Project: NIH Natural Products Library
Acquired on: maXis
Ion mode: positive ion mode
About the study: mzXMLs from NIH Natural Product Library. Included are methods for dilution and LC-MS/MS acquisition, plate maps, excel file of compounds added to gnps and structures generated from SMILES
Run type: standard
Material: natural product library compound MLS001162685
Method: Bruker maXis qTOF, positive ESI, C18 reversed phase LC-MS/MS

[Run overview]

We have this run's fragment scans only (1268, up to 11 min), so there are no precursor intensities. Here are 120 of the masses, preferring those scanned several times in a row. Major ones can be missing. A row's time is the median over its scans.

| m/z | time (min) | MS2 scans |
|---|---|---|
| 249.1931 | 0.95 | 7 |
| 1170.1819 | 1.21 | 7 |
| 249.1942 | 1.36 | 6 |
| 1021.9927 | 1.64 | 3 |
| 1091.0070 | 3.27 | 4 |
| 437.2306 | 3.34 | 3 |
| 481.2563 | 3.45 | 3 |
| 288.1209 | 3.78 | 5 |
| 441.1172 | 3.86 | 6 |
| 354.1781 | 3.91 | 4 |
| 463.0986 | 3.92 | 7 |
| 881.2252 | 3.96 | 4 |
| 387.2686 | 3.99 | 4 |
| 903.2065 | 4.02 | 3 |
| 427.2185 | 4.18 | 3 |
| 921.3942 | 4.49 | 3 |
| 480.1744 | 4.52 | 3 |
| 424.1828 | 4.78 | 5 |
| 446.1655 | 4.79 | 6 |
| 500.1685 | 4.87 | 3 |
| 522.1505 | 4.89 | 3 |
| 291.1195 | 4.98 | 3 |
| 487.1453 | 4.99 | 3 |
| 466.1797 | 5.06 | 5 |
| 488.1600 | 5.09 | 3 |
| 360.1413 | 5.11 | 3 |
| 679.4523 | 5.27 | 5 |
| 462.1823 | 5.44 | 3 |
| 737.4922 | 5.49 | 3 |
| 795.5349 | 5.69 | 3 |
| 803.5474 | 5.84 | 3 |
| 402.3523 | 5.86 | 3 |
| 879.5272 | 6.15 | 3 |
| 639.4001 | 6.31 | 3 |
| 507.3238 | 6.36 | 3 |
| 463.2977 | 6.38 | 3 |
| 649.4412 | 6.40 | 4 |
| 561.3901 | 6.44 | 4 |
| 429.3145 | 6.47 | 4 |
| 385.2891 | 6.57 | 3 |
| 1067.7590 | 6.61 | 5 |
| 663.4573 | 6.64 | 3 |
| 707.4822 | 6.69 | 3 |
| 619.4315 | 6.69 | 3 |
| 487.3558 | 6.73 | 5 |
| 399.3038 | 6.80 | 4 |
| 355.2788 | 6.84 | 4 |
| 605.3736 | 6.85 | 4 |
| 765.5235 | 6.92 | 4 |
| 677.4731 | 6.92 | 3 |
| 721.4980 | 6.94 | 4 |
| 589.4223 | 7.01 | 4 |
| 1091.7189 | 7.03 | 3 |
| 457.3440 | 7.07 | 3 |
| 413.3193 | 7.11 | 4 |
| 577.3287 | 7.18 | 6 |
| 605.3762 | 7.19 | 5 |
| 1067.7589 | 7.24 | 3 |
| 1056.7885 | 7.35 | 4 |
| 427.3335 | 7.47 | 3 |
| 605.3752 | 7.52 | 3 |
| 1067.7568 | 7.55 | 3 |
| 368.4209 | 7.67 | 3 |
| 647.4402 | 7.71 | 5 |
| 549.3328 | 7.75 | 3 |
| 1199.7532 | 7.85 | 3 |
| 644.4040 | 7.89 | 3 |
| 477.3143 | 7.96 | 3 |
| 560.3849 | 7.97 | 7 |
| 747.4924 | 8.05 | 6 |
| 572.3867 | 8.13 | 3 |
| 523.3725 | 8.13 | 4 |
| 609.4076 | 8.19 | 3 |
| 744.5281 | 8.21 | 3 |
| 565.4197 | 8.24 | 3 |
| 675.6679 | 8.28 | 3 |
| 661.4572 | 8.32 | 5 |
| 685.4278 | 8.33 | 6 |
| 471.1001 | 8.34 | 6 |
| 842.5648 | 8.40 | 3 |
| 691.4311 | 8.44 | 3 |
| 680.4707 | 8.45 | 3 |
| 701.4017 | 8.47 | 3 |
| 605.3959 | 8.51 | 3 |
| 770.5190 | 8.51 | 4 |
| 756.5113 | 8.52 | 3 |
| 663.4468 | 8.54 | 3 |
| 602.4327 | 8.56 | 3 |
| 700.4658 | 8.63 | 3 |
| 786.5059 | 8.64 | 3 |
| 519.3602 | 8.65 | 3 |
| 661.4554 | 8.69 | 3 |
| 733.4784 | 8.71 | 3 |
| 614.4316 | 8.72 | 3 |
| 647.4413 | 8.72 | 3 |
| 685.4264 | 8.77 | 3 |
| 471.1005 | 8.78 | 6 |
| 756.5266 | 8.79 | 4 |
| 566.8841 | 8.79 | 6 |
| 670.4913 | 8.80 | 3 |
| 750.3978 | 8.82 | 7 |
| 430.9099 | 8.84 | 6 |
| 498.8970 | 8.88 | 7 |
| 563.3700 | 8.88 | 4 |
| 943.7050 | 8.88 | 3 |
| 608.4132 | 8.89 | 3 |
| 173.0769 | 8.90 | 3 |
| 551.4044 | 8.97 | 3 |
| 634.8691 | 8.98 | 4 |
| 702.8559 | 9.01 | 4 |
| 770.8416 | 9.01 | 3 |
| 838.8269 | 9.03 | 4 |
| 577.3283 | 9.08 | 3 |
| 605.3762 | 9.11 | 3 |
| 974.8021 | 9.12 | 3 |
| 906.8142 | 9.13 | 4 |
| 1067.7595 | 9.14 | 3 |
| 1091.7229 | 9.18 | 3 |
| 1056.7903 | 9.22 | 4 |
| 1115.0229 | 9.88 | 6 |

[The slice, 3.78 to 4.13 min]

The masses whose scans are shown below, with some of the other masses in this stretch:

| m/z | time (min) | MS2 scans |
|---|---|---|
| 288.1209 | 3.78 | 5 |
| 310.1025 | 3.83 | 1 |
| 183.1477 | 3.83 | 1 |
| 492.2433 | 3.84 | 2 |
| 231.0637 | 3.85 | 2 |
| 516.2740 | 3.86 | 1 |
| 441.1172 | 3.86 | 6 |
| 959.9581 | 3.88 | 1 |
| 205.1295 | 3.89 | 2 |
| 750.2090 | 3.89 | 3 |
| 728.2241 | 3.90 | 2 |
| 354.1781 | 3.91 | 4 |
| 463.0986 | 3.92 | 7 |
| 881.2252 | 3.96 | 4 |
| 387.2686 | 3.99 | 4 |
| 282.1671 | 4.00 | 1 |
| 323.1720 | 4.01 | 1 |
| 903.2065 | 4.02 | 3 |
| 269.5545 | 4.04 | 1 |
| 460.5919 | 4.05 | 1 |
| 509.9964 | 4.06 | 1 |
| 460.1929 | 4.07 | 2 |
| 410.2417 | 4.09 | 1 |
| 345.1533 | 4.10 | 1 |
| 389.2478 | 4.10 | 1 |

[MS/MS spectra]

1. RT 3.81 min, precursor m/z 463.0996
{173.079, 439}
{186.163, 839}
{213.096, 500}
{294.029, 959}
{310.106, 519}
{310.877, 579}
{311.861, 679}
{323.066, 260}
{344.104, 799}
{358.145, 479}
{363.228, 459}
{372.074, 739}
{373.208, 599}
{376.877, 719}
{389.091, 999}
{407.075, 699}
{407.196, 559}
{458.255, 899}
Ion formula C23H21ClN2NaO5+; adduct and structure open. Another ion of the same compound would help confirm this.

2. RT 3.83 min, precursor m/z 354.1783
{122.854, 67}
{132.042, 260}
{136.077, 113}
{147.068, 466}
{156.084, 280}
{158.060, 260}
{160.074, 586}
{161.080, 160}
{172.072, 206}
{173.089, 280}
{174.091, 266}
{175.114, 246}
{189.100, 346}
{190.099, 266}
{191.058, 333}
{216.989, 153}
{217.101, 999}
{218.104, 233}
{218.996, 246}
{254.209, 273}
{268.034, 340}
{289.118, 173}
Likely CCOc1ccc(NC(=O)N2CC3CC(C2)c2cccc(=O)n2C3)cc1 or a close isomer (C20H23N3O3, [M+H]+). (p = 0.71).
Peaks:
  m/z 217.101 C17H13+
  m/z 175.114 C12H15O+
  m/z 174.091 C11H12NO+
  m/z 172.072 C6H10N3O3+
  m/z 158.060 C10H8NO+
  m/z 136.077 C8H10NO+
  m/z 132.042 C3H6N3O3+
Chance of each structure for C20H23N3O3 [M+H]+:
  CCOc1ccc(NC(=O)N2CC3CC(C2)c2cccc(=O)n2C3)cc1: 31%
  CCOc1ccccc1NC(=O)N1CC2CC(C1)c1cccc(=O)n1C2: 10%
  none of these: 59%

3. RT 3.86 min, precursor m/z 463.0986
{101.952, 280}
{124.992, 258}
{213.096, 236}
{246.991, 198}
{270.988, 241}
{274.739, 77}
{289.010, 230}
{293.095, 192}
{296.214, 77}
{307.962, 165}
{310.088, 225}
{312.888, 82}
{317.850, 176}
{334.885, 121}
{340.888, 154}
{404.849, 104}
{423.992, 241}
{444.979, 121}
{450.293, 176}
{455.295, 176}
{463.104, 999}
Ion formula C23H21ClN2NaO5+; adduct and structure open. Another ion of the same compound would help confirm this.

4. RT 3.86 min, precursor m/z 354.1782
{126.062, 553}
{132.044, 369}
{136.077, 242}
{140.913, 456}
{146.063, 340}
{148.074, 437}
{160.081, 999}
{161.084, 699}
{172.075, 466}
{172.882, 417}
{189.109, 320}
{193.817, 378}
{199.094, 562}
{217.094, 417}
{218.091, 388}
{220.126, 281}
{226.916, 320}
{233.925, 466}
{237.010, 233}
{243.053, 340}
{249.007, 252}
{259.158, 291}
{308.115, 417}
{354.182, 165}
Ion formula probably C20H24N3O3+. Some main peaks are unassigned, so the spectrum may be mixed.

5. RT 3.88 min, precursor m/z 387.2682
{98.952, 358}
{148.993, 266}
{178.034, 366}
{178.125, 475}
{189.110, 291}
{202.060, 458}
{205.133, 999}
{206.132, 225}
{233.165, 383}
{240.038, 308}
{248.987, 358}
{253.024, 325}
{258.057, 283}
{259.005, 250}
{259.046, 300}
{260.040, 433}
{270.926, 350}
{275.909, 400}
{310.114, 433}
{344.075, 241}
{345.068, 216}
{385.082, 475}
Ion formula probably C20H36N4NaO2+. A better scan would help confirm this. Some main peaks are unassigned, so the spectrum may be mixed.

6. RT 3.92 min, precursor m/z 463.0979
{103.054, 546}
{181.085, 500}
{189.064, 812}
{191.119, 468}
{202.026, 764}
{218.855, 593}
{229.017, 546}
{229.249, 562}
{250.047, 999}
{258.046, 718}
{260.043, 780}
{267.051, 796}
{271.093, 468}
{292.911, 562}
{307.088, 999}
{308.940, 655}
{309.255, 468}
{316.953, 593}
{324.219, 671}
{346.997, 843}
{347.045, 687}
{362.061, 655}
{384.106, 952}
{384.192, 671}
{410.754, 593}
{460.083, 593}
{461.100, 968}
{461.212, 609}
Ion C23H21ClN2NaO5+, likely [M+Na]+ of C23H21ClN2O5; structure open. (p = 0.91). Class: Lupin alkaloids. Another ion of the same compound would help confirm this.
Peaks:
  m/z 362.061 C21H13ClNO3+
  m/z 271.093 C14H16NaO4+
  m/z 103.054 C8H7+

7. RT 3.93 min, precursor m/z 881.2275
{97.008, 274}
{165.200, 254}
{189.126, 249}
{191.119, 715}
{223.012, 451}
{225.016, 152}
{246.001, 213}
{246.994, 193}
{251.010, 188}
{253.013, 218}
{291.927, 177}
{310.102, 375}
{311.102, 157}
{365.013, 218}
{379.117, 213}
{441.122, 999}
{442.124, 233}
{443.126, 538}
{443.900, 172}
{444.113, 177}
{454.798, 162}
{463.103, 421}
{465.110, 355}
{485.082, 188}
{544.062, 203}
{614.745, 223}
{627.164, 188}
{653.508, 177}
Comes out with scan 6, and together they fit one molecule, C23H21ClN2O5, as [M+Na]+ there and [2M+H]+ here. Tentatively Cc1cc(=O)oc2cc(OCC(=O)N3CC4CC(C3)c3cccc(=O)n3C4)c(Cl)cc12 (C23H21ClN2O5, [2M+H]+). Another ion of the same compound would help confirm this. (p = 0.63).
Peaks:
  m/z 291.927 C5H4Cl2NO9+

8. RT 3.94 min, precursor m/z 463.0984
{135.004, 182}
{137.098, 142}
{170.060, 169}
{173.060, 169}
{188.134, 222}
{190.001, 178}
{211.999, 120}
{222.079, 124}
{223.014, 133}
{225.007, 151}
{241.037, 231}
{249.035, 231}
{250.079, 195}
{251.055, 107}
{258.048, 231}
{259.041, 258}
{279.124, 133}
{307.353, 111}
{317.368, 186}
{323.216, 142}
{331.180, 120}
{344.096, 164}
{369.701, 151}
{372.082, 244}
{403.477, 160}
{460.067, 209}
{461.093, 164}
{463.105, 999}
Elutes with scan 7, and together they fit one molecule, C23H21ClN2O5, as [2M+H]+ there and [M+Na]+ here. Tentatively Cc1cc(=O)oc2cc(OCC(=O)N3CC4CC(C3)c3cccc(=O)n3C4)c(Cl)cc12 (C23H21ClN2O5, [M+Na]+). Another ion of the same compound would help confirm this. (p = 0.60).
Peaks:
  m/z 463.105 C23H21ClN2NaO5+ (precursor)
  m/z 279.124 C15H19O5+
  m/z 251.055 C10H13ClN2NaO2+
  m/z 173.060 C11H9O2+
  m/z 137.098 C9H13O+

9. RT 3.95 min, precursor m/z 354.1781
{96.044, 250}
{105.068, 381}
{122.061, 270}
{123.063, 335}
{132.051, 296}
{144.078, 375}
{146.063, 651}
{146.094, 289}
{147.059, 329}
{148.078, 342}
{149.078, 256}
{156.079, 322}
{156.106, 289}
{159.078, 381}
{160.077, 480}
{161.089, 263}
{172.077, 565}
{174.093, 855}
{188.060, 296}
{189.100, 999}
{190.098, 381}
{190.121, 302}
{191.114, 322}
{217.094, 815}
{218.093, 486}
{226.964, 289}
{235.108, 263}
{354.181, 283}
Ion formula probably C20H24N3O3+. (p = 0.79). Class: Lupin alkaloids.
Peaks:
  m/z 354.181 C20H24N3O3+ (precursor)
  m/z 235.108 C12H15N2O3+
  m/z 218.093 C11H12N3O2+
  m/z 190.098 C10H12N3O+
  m/z 174.093 C11H12NO+
  m/z 172.077 C11H10NO+
  m/z 160.077 C10H10NO+
  m/z 159.078 C6H11N2O3+
  m/z 148.078 C9H10NO+
  m/z 144.078 C5H10N3O2+
  m/z 122.061 C7H8NO+
  m/z 105.068 C8H9+
  m/z 96.044 C5H6NO+

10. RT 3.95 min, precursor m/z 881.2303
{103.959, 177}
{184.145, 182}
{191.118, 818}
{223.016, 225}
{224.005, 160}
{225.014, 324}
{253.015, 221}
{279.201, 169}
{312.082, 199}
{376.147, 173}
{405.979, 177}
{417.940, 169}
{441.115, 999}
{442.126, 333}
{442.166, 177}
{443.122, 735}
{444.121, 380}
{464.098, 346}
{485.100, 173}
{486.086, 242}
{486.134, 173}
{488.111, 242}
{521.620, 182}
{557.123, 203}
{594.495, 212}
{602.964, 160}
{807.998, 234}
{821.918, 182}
Elutes with scan 6, and together they fit one molecule, C23H21ClN2O5, as [M+Na]+ there and [2M+H]+ here. Tentatively Cc1cc(=O)oc2cc(OCC(=O)N3CC4CC(C3)c3cccc(=O)n3C4)c(Cl)cc12 (C23H21ClN2O5, [2M+H]+). Another ion of the same compound would help confirm this. (p = 0.62).
Peaks:
  m/z 279.201 C11H27N4O4+
  m/z 184.145 C9H18N3O+

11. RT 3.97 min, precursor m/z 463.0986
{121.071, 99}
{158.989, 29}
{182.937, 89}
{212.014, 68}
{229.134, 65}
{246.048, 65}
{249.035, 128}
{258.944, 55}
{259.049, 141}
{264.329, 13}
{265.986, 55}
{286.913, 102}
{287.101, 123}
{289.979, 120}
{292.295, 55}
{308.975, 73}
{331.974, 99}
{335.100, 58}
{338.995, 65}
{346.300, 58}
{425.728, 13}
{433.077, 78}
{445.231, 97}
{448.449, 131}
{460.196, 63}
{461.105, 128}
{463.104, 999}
Elutes with scan 7, and together they fit one molecule, C23H21ClN2O5, as [2M+H]+ there and [M+Na]+ here. So this ion is probably C23H21ClN2NaO5+.

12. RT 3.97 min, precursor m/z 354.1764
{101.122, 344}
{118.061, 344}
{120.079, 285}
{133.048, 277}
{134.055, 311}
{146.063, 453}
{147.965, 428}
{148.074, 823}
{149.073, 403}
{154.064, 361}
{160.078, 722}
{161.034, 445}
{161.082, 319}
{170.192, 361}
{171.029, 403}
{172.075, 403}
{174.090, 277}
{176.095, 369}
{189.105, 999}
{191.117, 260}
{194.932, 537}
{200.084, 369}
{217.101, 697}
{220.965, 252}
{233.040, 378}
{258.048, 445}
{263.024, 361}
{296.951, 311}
Tentatively CCOc1ccc(NC(=O)N2CC3CC(C2)c2cccc(=O)n2C3)cc1 or a related isomer (C20H23N3O3, [M+H]+). A better scan would help confirm this. (p = 0.58).
Peaks:
  m/z 217.101 C17H13+
  m/z 191.117 C11H15N2O+
  m/z 189.105 C11H13N2O+
  m/z 174.090 C11H12NO+
  m/z 172.075 C11H10NO+
  m/z 161.034 C8H5N2O2+
  m/z 154.064 C11H8N+
  m/z 149.073 C8H9N2O+
  m/z 148.074 C4H10N3O3+
  m/z 134.055 C3H8N3O3+
  m/z 118.061 C3H8N3O2+
Chance of each structure for C20H23N3O3 [M+H]+:
  CCOc1ccc(NC(=O)N2CC3CC(C2)c2cccc(=O)n2C3)cc1: 16%
  CCOc1ccccc1NC(=O)N1CC2CC(C1)c1cccc(=O)n1C2: 12%
  none of these: 72%

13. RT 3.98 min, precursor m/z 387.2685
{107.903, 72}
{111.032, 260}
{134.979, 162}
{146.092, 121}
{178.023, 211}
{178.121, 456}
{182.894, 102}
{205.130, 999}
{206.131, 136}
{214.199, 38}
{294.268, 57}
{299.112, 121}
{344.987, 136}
Ion formula probably C20H36N4NaO2+. (p = 0.55).
Peaks:
  m/z 205.130 C10H18N2NaO+
  m/z 146.092 C5H12N3O2+

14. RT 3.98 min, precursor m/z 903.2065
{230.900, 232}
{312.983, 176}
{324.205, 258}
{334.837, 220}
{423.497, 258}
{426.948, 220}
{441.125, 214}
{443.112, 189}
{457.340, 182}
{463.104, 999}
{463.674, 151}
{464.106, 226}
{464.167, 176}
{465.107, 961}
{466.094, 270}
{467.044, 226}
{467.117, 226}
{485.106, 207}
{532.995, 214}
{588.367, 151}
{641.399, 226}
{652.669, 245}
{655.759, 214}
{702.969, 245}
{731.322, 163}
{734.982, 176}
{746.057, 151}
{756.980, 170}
Appears at about the same time as scan 7, and the two masses fit one molecule, C23H21ClN2O5, as [2M+H]+ there and [2M+Na]+ here. Tentatively Cc1cc(=O)oc2cc(OCC(=O)N3CC4CC(C3)c3cccc(=O)n3C4)c(Cl)cc12 (C23H21ClN2O5, [2M+Na]+). Another ion of the same compound would help confirm this. (p = 0.55).
Peaks:
  m/z 746.057 C38H23Cl2NNaO10+

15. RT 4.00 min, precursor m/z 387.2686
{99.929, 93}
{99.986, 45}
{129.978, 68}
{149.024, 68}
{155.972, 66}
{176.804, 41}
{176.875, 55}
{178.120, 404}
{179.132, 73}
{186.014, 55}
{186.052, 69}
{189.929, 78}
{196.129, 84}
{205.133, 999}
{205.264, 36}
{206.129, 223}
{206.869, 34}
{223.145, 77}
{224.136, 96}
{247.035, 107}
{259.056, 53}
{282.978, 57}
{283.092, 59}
Ion formula probably C20H36N4NaO2+. A better scan would help confirm this. (p = 0.84).
Peaks:
  m/z 224.136 C9H19N3NaO2+
  m/z 178.120 C9H17NNaO+

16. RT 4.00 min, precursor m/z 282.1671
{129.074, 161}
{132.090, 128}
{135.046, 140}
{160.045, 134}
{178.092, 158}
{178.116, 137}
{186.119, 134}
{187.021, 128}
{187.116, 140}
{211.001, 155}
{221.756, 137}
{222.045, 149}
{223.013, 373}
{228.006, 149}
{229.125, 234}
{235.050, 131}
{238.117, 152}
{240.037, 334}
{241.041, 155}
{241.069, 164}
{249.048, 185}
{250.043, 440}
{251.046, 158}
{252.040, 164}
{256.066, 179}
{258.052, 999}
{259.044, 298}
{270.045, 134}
Ion formula probably C15H24NO4+. A better scan would help confirm this. Some main peaks are unassigned, so the spectrum may be mixed.

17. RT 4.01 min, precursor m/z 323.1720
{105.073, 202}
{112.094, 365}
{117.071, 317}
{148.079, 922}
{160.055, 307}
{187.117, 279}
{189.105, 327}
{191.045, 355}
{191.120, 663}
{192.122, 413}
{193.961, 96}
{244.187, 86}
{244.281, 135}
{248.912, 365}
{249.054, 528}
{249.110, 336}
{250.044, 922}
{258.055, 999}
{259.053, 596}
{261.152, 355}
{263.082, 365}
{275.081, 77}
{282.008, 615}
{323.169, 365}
Ion formula probably C20H23N2O2+. A better scan would help confirm this. Some main peaks are unassigned, so the spectrum may be mixed.

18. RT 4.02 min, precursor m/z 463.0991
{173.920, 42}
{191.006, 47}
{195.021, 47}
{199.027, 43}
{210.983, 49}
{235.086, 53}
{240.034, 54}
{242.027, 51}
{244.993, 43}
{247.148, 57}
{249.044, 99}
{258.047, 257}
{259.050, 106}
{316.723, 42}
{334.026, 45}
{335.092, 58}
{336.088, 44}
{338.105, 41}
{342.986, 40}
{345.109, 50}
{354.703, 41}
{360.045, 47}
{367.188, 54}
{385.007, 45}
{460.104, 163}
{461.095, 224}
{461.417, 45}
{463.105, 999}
Comes out with scan 7, and the two masses fit one molecule, C23H21ClN2O5, as [2M+H]+ there and [M+Na]+ here. From this scan alone: Tentatively Cc1c(CC(=O)N2CC3CC(C2)c2cccc(=O)n2C3)c(=O)oc2cc(O)c(Cl)cc12 (C23H21ClN2O5, [M+Na]+). Another ion of the same compound would help confirm this. (p = 0.63).
Peaks:
  m/z 463.105 C23H21ClN2NaO5+ (precursor)
  m/z 360.045 C21H11ClNO3+
  m/z 345.109 C20H18NaO4+
  m/z 191.006 C6H4N2NaO4+

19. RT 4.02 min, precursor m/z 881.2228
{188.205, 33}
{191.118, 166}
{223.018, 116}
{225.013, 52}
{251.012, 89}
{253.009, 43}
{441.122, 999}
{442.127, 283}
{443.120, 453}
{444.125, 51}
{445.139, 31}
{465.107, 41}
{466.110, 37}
Comes out with scan 6, and the two masses fit one molecule, C23H21ClN2O5, as [M+Na]+ there and [2M+H]+ here. Tentatively Cc1c(CC(=O)N2CC3CC(C2)c2cccc(=O)n2C3)c(=O)oc2cc(O)c(Cl)cc12 (C23H21ClN2O5, [2M+H]+). Another ion of the same compound would help confirm this. (p = 0.58)

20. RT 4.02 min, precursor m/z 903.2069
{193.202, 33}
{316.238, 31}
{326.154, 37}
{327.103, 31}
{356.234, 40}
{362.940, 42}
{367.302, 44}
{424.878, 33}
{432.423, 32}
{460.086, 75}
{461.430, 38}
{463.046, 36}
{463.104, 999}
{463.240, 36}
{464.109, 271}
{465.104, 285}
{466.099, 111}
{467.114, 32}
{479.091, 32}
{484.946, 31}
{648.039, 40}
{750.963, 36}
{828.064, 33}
Comes out with scan 7, and the two masses fit one molecule, C23H21ClN2O5, as [2M+H]+ there and [2M+Na]+ here. The ion is then C46H42Cl2N4NaO10+.

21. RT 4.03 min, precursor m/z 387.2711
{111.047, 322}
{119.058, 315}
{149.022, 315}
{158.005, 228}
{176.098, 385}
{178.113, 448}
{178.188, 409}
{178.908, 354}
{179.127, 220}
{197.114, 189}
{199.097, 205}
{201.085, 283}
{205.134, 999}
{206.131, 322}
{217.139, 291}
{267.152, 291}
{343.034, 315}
Ion formula probably C20H36N4NaO2+. A better scan would help confirm this. Some main peaks are unassigned, so the spectrum may be mixed.

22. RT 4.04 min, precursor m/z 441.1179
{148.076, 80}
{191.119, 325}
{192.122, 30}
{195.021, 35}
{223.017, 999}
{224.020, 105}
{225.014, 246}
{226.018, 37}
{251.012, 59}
Comes out with scan 6, and the two masses fit one molecule, C23H21ClN2O5, as [M+Na]+ there and [M+H]+ here. C23H21ClN2O5, [M+H]+, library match (level 2). SMILES Cc1c(CC(=O)N2CC3CC(C2)c2cccc(=O)n2C3)c(=O)oc2cc(O)c(Cl)cc12.
Peaks:
  m/z 148.076 C9H10NO+

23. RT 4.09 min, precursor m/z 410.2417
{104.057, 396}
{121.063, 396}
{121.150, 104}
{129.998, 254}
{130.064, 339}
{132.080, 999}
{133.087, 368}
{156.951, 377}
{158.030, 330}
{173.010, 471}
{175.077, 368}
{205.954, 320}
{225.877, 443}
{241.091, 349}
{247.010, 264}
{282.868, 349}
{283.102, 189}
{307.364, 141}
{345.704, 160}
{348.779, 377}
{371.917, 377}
Tentatively CCC(C)C(NC(=O)C1Cc2ccccc2CN1)C(=O)NCc1ccc(OC)cc1 or a related isomer (C24H31N3O3, [M+H]+). Some main peaks are unassigned, so the spectrum may be mixed.

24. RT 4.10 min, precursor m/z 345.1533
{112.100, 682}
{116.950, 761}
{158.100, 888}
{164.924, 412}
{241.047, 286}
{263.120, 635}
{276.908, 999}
Ion formula probably C20H22N2NaO2+. Another ion of the same compound would help confirm this.

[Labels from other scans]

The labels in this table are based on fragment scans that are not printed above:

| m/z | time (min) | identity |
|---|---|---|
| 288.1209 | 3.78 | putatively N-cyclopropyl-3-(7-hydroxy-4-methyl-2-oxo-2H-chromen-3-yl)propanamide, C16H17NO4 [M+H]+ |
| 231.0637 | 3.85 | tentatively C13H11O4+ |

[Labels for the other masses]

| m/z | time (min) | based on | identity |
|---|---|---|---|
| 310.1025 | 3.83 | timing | probably [M+Na]+ of the molecule that gives 288.1209 (C16H17NO4) |
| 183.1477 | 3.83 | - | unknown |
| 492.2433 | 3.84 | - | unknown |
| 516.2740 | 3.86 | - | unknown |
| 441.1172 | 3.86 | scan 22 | putatively Cc1c(CC(=O)N2CC3CC(C2)c2cccc(=O)n2C3)c(=O)oc2cc(O)c(Cl)cc12, C23H21ClN2O5 [M+H]+ |
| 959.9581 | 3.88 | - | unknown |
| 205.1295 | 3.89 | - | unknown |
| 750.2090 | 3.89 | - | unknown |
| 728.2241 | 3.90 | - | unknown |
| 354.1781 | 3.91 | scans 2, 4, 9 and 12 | likely CCOc1ccc(NC(=O)N2CC3CC(C2)c2cccc(=O)n2C3)cc1 or an isomer, C20H23N3O3 [M+H]+ |
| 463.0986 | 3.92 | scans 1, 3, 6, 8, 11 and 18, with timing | tentatively Cc1cc(=O)oc2cc(OCC(=O)N3CC4CC(C3)c3cccc(=O)n3C4)c(Cl)cc12, C23H21ClN2O5 [M+Na]+, though it may just be [M+Na]+ of the molecule that gives 441.1172 (C23H21ClN2O5) |
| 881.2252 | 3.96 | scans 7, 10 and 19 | tentatively Cc1cc(=O)oc2cc(OCC(=O)N3CC4CC(C3)c3cccc(=O)n3C4)c(Cl)cc12, C23H21ClN2O5 [2M+H]+ |
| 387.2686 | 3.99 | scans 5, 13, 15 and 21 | tentatively C20H36N4NaO2+ (the spectrum may be mixed) |
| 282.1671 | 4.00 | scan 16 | tentatively C15H24NO4+ (the spectrum may be mixed) |
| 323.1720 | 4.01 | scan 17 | tentatively C20H23N2O2+ (the spectrum may be mixed) |
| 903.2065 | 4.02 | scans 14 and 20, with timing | probably [2M+Na]+ of the molecule that gives 881.2252 (C23H21ClN2O5) |
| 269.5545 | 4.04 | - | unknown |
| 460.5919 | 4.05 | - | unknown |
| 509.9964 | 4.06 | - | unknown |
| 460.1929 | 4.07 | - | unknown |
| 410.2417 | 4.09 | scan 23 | tentatively CCC(C)C(NC(=O)C1Cc2ccccc2CN1)C(=O)NCc1ccc(OC)cc1 or an isomer, C24H31N3O3 [M+H]+ (the spectrum may be mixed) |
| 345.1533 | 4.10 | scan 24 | tentatively C20H22N2NaO2+ |
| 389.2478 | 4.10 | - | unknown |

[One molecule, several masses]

- At 3.78 min, 2 masses probably come from one molecule, putatively N-cyclopropyl-3-(7-hydroxy-4-methyl-2-oxo-2H-chromen-3-yl)propanamide (C16H17NO4): 288.1209 [M+H]+ and 310.1025 [M+Na]+.
- At 3.96 min, 2 masses probably come from one molecule, tentatively Cc1cc(=O)oc2cc(OCC(=O)N3CC4CC(C3)c3cccc(=O)n3C4)c(Cl)cc12 (C23H21ClN2O5): 881.2252 [2M+H]+ and 903.2065 [2M+Na]+.